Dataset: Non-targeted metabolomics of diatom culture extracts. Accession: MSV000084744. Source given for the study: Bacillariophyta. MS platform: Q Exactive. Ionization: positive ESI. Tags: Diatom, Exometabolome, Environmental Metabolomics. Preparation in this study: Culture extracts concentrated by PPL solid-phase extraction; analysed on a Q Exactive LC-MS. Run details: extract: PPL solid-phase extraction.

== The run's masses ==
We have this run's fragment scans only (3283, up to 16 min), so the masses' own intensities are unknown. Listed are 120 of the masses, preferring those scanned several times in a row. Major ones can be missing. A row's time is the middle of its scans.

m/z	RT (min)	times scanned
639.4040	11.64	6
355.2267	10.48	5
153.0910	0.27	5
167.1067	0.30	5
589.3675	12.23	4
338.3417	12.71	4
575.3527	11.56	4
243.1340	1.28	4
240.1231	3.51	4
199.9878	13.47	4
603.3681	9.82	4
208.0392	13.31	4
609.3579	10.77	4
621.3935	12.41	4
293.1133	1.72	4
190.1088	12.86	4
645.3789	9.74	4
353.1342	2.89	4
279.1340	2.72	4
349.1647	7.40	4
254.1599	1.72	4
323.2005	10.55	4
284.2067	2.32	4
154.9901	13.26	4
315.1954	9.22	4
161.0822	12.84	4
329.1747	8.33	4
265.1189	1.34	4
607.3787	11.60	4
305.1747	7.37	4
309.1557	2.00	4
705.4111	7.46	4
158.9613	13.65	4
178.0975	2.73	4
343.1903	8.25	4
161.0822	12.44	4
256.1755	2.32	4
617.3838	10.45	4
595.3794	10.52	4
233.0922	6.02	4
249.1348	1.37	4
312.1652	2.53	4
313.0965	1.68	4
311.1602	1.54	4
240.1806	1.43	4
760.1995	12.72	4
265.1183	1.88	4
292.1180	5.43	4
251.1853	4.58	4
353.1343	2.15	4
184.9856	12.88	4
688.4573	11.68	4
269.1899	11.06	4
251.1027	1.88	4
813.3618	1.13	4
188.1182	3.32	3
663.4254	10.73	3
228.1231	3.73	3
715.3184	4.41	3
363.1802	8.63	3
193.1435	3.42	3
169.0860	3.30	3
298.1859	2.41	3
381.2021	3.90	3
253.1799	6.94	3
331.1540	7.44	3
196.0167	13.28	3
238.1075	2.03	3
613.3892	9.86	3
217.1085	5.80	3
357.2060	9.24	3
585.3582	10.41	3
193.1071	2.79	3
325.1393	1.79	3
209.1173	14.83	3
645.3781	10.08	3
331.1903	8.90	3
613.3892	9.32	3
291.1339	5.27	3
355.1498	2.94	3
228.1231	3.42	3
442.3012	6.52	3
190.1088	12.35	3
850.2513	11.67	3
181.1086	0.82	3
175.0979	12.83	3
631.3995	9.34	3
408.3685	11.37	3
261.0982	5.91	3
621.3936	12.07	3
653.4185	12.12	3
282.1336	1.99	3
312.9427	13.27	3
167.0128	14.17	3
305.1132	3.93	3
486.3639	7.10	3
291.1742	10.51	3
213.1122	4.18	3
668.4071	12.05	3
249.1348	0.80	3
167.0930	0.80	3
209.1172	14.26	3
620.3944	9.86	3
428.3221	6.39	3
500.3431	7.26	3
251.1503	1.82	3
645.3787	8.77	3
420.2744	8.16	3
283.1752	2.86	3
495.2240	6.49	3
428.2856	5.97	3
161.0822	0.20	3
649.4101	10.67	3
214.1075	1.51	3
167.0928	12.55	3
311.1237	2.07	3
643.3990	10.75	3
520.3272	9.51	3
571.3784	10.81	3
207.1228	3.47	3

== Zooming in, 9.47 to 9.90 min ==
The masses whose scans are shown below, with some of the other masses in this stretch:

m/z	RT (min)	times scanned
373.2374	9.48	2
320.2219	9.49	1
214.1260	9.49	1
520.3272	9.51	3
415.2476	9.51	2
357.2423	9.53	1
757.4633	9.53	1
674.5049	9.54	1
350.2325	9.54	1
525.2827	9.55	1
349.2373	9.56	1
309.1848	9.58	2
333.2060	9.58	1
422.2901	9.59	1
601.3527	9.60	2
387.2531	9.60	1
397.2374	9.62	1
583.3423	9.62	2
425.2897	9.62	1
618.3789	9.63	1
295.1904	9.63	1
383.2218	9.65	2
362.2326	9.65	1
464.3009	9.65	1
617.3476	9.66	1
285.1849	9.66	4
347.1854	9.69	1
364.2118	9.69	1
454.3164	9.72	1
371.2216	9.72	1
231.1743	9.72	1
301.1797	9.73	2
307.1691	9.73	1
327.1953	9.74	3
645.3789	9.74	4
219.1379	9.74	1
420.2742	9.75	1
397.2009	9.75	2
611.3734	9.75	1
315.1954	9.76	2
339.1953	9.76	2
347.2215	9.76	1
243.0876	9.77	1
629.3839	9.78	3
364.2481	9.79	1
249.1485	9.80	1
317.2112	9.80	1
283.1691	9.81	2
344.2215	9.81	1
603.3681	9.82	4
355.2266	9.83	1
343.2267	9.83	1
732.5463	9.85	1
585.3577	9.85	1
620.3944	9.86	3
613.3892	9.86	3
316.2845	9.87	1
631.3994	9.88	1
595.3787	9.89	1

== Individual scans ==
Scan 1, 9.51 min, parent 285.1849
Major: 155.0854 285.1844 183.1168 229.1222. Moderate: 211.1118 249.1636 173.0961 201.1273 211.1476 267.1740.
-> Composition C19H25O2+; not identified further.
Peaks: 155.0854 C12H11+; 173.0961 C12H13O+; 183.1168 C14H15+; 201.1273 C14H17O+; 211.1118 C15H15O+; 211.1476 C16H19+; 229.1222 C15H17O2+; 249.1636 C19H21+; 267.1740 C19H23O+; 285.1844 C19H25O2+ precursor

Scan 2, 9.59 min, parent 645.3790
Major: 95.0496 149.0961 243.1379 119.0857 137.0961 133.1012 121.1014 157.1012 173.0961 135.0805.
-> Tentative composition C40H53O7+.
Peaks: 95.0496 C6H7O+; 119.0857 C9H11+; 137.0961 C9H13O+; 157.1012 C12H13+; 173.0961 C12H13O+; 243.1379 C16H19O2+

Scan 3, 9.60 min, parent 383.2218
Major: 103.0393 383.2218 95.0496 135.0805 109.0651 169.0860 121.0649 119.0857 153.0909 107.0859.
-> Composition C24H31O4+; not identified further.
Peaks: 95.0496 C6H7O+; 103.0393 C4H7O3+; 107.0859 C8H11+; 109.0651 C7H9O+; 119.0857 C9H11+; 121.0649 C8H9O+; 153.0909 C9H13O2+; 169.0860 C9H13O3+; 383.2218 C24H31O4+ precursor

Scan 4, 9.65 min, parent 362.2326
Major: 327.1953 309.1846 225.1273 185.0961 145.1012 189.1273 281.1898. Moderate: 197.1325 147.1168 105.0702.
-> Composition C21H32NO4+; not identified further.
Peaks: 105.0702 C8H9+; 147.1168 C11H15+; 185.0961 C13H13O+; 189.1273 C13H17O+; 197.1325 C15H17+; 281.1898 C20H25O+; 309.1846 C21H25O2+; 327.1953 C21H27O3+

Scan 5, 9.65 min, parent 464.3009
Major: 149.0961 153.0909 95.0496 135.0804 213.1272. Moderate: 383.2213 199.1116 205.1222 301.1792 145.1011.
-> Composition C26H42NO6+; not identified further.
Peaks: 95.0496 C6H7O+; 153.0909 C9H13O2+; 199.1116 C14H15O+; 205.1222 C13H17O2+; 213.1272 C15H17O+; 301.1792 C19H25O3+; 383.2213 C24H31O4+

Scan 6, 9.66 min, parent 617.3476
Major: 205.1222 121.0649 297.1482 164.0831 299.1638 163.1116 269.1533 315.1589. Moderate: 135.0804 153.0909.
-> Tentative formulas, best first: C38H49O7+, score 0.75. The first would be C38H48O7 as [M+H]+. Under C38H49O7+: assigned product ions: 315.1589 C19H23O4+, 299.1638 C19H23O3+, 297.1482 C19H21O3+, 269.1533 C18H21O2+, 205.1222 C13H17O2+, 163.1116 C11H15O+, 153.0909 C9H13O2+, 121.0649 C8H9O+.

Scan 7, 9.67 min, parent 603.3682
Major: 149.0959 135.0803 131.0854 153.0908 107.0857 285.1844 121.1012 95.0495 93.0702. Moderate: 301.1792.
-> Tentative formulas, best first: C38H51O6+, score 0.88. The first would be C38H50O6 as [M+H]+. Under C38H51O6+: assigned product ions: 301.1792 C19H25O3+, 285.1844 C19H25O2+, 153.0908 C9H13O2+, 131.0854 C10H11+, 107.0857 C8H11+, 95.0495 C6H7O+, 93.0702 C7H9+.

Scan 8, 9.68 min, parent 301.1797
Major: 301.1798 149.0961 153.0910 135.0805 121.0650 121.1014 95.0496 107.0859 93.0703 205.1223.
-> Composition C19H25O3+; not identified further.
Peaks: 93.0703 C7H9+; 95.0496 C6H7O+; 107.0859 C8H11+; 121.0650 C8H9O+; 153.0910 C9H13O2+; 205.1223 C13H17O2+; 301.1798 C19H25O3+ precursor

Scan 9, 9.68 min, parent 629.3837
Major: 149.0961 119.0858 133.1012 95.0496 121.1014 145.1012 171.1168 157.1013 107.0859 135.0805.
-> C40H53O6+; most likely C40H52O6 as [M+H]+. No structure assigned. Likely class: Prenol lipids.
Peaks: 95.0496 C6H7O+; 107.0859 C8H11+; 119.0858 C9H11+; 157.1013 C12H13+; 171.1168 C13H15+

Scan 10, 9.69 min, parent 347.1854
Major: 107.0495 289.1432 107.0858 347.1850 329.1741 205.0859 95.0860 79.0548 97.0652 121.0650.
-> Composition C20H27O5+; not identified further.
Peaks: 79.0548 C6H7+; 95.0860 C7H11+; 97.0652 C6H9O+; 107.0495 C7H7O+; 107.0858 C8H11+; 121.0650 C8H9O+; 205.0859 C12H13O3+; 289.1432 C17H21O4+; 329.1741 C20H25O4+; 347.1850 C20H27O5+ precursor

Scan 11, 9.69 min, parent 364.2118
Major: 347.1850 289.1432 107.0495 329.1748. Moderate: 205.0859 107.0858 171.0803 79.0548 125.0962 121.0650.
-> C20H30NO5+; most likely C20H26O5 as [M+NH4]+. No structure assigned.
Peaks: 79.0548 C6H7+; 107.0495 C7H7O+; 107.0858 C8H11+; 121.0650 C8H9O+; 125.0962 C8H13O+; 171.0803 C12H11O+; 205.0859 C12H13O3+; 289.1432 C17H21O4+; 329.1748 C20H25O4+; 347.1850 C20H27O5+

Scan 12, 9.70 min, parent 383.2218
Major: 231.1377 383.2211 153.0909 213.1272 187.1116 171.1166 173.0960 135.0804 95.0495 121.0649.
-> Composition C24H31O4+; not identified further.
Peaks: 95.0495 C6H7O+; 121.0649 C8H9O+; 153.0909 C9H13O2+; 171.1166 C13H15+; 173.0960 C12H13O+; 187.1116 C13H15O+; 213.1272 C15H17O+; 231.1377 C15H19O2+; 383.2211 C24H31O4+ precursor

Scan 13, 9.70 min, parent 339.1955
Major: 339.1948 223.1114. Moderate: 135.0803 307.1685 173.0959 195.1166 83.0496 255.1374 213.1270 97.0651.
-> Composition C22H27O3+; not identified further.
Peaks: 83.0496 C5H7O+; 97.0651 C6H9O+; 173.0959 C12H13O+; 195.1166 C15H15+; 213.1270 C15H17O+; 223.1114 C16H15O+; 255.1374 C17H19O2+; 307.1685 C21H23O2+; 339.1948 C22H27O3+ precursor

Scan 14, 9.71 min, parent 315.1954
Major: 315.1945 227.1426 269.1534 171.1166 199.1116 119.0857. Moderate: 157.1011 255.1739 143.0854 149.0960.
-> Composition C20H27O3+; not identified further.
Peaks: 119.0857 C9H11+; 143.0854 C11H11+; 157.1011 C12H13+; 171.1166 C13H15+; 199.1116 C14H15O+; 227.1426 C16H19O+; 255.1739 C18H23O+; 269.1534 C18H21O2+; 315.1945 C20H27O3+ precursor

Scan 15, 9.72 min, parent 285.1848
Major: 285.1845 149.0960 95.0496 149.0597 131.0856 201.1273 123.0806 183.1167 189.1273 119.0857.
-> Composition C19H25O2+; not identified further.
Peaks: 95.0496 C6H7O+; 119.0857 C9H11+; 131.0856 C10H11+; 149.0597 C9H9O2+; 183.1167 C14H15+; 189.1273 C13H17O+; 201.1273 C14H17O+; 285.1845 C19H25O2+ precursor

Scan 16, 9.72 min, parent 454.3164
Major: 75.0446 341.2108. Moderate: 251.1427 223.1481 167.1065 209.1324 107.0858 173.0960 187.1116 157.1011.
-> C25H44NO6+; most likely C25H40O6 as [M+NH4]+. No structure assigned.
Peaks: 75.0446 C3H7O2+; 107.0858 C8H11+; 157.1011 C12H13+; 167.1065 C10H15O2+; 173.0960 C12H13O+; 187.1116 C13H15O+; 209.1324 C16H17+; 223.1481 C17H19+; 341.2108 C22H29O3+

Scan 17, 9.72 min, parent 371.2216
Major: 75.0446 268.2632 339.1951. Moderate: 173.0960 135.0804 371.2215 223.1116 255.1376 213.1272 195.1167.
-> Composition C23H31O4+; not identified further.
Peaks: 75.0446 C3H7O2+; 173.0960 C12H13O+; 195.1167 C15H15+; 213.1272 C15H17O+; 223.1116 C16H15O+; 255.1376 C17H19O2+; 339.1951 C22H27O3+; 371.2215 C23H31O4+ precursor

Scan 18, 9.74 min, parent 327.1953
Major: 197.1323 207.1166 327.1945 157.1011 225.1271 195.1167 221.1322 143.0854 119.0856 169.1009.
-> Composition C21H27O3+; not identified further.
Peaks: 119.0856 C9H11+; 143.0854 C11H11+; 157.1011 C12H13+; 169.1009 C13H13+; 195.1167 C15H15+; 197.1323 C15H17+; 207.1166 C16H15+; 221.1322 C17H17+; 225.1271 C16H17O+; 327.1945 C21H27O3+ precursor

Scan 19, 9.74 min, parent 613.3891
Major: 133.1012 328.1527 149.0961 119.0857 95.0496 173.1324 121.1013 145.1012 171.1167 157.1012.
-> C40H53O5+; most likely C40H52O5 as [M+H]+. No structure assigned.
Peaks: 95.0496 C6H7O+; 119.0857 C9H11+; 157.1012 C12H13+; 171.1167 C13H15+; 173.1324 C13H17+

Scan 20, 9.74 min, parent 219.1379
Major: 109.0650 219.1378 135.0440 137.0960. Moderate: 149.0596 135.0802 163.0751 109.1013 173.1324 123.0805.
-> Composition C14H19O2+; not identified further.
Peaks: 109.0650 C7H9O+; 109.1013 C8H13+; 135.0440 C8H7O2+; 137.0960 C9H13O+; 149.0596 C9H9O2+; 163.0751 C10H11O2+; 173.1324 C13H17+; 219.1378 C14H19O2+ precursor

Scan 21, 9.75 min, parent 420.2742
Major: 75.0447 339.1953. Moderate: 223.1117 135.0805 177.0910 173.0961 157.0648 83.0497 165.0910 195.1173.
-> C24H38NO5+; most likely C24H34O5 as [M+NH4]+. No structure assigned.
Peaks: 75.0447 C3H7O2+; 83.0497 C5H7O+; 157.0648 C11H9O+; 165.0910 C10H13O2+; 173.0961 C12H13O+; 177.0910 C11H13O2+; 195.1173 C15H15+; 223.1117 C16H15O+; 339.1953 C22H27O3+

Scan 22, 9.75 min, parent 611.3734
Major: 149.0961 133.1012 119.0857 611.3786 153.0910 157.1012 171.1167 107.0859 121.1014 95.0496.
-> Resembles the [M+H]+ spectrum of Astaxanthin (CC(C=CC=C(C)C=CC1C(C)C(=O)C(=O)CC1(C)C)=CC=CC=C(C)C=CC=C(C)C=CC1C(C)C(=O)C(=O)CC1(C)C, m/z 597.3938); the precursor differs by +O -H2. Ion C40H51O5+, neutral C40H50O5. The scaffold is a hypothesis.
Peaks: 95.0496 C6H7O+; 107.0859 C8H11+; 119.0857 C9H11+; 157.1012 C12H13+; 171.1167 C13H15+; 611.3786 C40H51O5+ precursor

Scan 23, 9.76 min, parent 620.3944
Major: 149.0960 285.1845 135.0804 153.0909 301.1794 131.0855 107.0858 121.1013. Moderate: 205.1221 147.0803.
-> Tentative composition C38H54NO6+.
Peaks: 107.0858 C8H11+; 131.0855 C10H11+; 147.0803 C10H11O+; 153.0909 C9H13O2+; 205.1221 C13H17O2+; 285.1845 C19H25O2+; 301.1794 C19H25O3+

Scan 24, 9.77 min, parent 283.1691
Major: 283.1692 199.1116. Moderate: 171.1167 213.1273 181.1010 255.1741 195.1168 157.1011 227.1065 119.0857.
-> Composition C19H23O2+; not identified further.
Peaks: 119.0857 C9H11+; 157.1011 C12H13+; 171.1167 C13H15+; 181.1010 C14H13+; 195.1168 C15H15+; 199.1116 C14H15O+; 213.1273 C15H17O+; 227.1065 C15H15O2+; 255.1741 C18H23O+; 283.1692 C19H23O2+ precursor

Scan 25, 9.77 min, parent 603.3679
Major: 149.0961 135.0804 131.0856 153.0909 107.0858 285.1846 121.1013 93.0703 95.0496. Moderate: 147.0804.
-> Tentative composition C38H51O6+. This ion alone may not settle the call.
Peaks: 93.0703 C7H9+; 95.0496 C6H7O+; 107.0858 C8H11+; 131.0856 C10H11+; 147.0804 C10H11O+; 153.0909 C9H13O2+; 285.1846 C19H25O2+

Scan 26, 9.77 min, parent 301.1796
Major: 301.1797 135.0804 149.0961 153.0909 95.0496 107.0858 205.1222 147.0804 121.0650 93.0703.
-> Composition C19H25O3+; not identified further.
Peaks: 93.0703 C7H9+; 95.0496 C6H7O+; 107.0858 C8H11+; 121.0650 C8H9O+; 147.0804 C10H11O+; 153.0909 C9H13O2+; 205.1222 C13H17O2+; 301.1797 C19H25O3+ precursor

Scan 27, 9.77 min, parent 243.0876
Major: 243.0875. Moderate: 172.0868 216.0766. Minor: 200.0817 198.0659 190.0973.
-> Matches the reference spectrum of lumichrome. Formula C12H10N4O2, ion [M+H]+, structure Cc1cc2nc3nc(O)nc(O)c3nc2cc1C. Regioisomers cannot be ruled out by MS2. Belongs to Pteridines and derivatives.
Peaks: 172.0868 C10H10N3+; 198.0659 C11H8N3O+; 200.0817 C11H10N3O+; 216.0766 C11H10N3O2+; 243.0875 C12H11N4O2+ precursor

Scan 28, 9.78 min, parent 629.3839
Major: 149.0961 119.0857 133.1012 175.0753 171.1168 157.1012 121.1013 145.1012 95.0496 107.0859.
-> Composition C40H53O6+; not identified further. Likely class: Prenol lipids.
Peaks: 95.0496 C6H7O+; 107.0859 C8H11+; 119.0857 C9H11+; 157.1012 C12H13+; 171.1168 C13H15+; 175.0753 C11H11O2+

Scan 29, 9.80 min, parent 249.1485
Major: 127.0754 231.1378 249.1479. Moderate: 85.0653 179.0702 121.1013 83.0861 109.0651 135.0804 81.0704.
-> C15H21O3+; most likely C15H20O3 as [M+H]+. No structure assigned.
Peaks: 81.0704 C6H9+; 83.0861 C6H11+; 85.0653 C5H9O+; 109.0651 C7H9O+; 127.0754 C7H11O2+; 179.0702 C10H11O3+; 231.1378 C15H19O2+; 249.1479 C15H21O3+ precursor

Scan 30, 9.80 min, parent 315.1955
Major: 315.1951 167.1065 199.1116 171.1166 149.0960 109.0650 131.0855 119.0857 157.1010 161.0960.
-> Composition C20H27O3+; not identified further.
Peaks: 109.0650 C7H9O+; 119.0857 C9H11+; 131.0855 C10H11+; 157.1010 C12H13+; 161.0960 C11H13O+; 167.1065 C10H15O2+; 171.1166 C13H15+; 199.1116 C14H15O+; 315.1951 C20H27O3+ precursor

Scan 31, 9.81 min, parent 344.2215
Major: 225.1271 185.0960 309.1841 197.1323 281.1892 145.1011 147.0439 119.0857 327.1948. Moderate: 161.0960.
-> Likely calcium adduct ion: CaC15H34N3O3+.

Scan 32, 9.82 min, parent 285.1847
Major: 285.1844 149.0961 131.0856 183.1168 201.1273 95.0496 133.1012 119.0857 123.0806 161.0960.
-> Composition C19H25O2+; not identified further.
Peaks: 95.0496 C6H7O+; 119.0857 C9H11+; 131.0856 C10H11+; 161.0960 C11H13O+; 183.1168 C14H15+; 201.1273 C14H17O+; 285.1844 C19H25O2+ precursor

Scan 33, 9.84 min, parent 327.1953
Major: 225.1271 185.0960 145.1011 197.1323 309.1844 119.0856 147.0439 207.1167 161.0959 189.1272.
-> Composition C21H27O3+; not identified further.
Peaks: 119.0856 C9H11+; 147.0439 C9H7O2+; 161.0959 C11H13O+; 185.0960 C13H13O+; 189.1272 C13H17O+; 197.1323 C15H17+; 207.1167 C16H15+; 225.1271 C16H17O+; 309.1844 C21H25O2+

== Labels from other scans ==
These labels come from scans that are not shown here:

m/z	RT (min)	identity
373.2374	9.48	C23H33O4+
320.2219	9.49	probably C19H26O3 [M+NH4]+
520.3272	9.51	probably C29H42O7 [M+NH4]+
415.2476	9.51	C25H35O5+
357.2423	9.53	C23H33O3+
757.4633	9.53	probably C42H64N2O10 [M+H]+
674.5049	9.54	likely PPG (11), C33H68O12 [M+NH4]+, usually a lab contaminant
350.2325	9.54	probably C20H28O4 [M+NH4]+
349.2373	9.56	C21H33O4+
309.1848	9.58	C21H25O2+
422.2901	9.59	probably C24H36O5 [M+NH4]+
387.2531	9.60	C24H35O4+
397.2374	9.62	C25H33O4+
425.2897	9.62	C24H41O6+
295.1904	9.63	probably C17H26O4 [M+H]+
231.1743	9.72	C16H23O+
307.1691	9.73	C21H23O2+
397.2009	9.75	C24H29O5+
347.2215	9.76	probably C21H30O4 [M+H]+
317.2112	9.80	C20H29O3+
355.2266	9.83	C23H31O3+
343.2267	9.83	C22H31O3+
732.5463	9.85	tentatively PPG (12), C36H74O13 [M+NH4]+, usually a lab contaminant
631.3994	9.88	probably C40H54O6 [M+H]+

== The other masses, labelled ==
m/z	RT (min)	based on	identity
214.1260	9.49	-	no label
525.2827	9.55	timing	probably [M+Na]+ of the molecule that gives 520.3272 (C29H42O7)
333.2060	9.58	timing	probably [M+H]+ of the molecule that gives 350.2325 (C20H28O4)
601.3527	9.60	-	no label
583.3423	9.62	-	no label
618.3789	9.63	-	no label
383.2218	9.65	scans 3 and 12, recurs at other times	C24H31O4+ (perhaps background, or a peak's tail)
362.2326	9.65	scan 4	C21H32NO4+
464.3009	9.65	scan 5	C26H42NO6+
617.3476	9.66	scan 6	no label
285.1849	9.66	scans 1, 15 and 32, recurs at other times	C19H25O2+ (perhaps background, or a peak's tail)
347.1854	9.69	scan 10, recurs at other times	C20H27O5+ (perhaps background, or a peak's tail)
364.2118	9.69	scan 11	probably C20H26O5 [M+NH4]+
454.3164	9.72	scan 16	probably C25H40O6 [M+NH4]+
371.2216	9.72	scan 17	C23H31O4+
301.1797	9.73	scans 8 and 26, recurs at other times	C19H25O3+ (perhaps background, or a peak's tail)
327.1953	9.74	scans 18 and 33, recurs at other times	C21H27O3+ (perhaps background, or a peak's tail)
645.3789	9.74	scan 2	tentatively C40H53O7+
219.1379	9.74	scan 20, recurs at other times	C14H19O2+ (perhaps background, or a peak's tail)
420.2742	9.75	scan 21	probably C24H34O5 [M+NH4]+
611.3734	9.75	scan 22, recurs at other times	probably C40H50O5 [M+H]+ (perhaps background, or a peak's tail)
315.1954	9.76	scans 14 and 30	C20H27O3+
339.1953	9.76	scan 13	C22H27O3+
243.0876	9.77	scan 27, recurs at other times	putatively lumichrome, C12H10N4O2 [M+H]+ (perhaps background, or a peak's tail)
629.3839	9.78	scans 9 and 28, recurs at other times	probably C40H52O6 [M+H]+ (perhaps background, or a peak's tail)
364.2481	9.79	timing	probably [M+NH4]+ of the molecule that gives 347.2215 (C21H30O4)
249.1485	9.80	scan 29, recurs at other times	probably C15H20O3 [M+H]+ (perhaps background, or a peak's tail)
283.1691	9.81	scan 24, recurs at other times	C19H23O2+ (perhaps background, or a peak's tail)
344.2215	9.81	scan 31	probably a calcium adduct ion
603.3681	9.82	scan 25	tentatively C38H51O6+
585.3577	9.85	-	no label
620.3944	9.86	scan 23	tentatively C38H54NO6+
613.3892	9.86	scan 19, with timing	probably [M+H-H2O]+ of the molecule that gives 631.3994 (C40H54O6)
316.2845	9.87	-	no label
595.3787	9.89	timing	probably [M+H-2H2O]+ of the molecule that gives 631.3994 (C40H54O6)

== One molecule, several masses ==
- At 9.51 min, 2 masses probably come from one molecule, C29H42O7: 520.3272 [M+NH4]+ and 525.2827 [M+Na]+.
- At 9.54 min, 2 masses probably come from one molecule, C20H28O4: 350.2325 [M+NH4]+ and 333.2060 [M+H]+.
- At 9.76 min, 2 masses probably come from one molecule, C21H30O4: 347.2215 [M+H]+ and 364.2481 [M+NH4]+.
- At 9.88 min, 3 masses probably come from one molecule, C40H54O6: 631.3994 [M+H]+, 613.3892 [M+H-H2O]+ and 595.3787 [M+H-2H2O]+.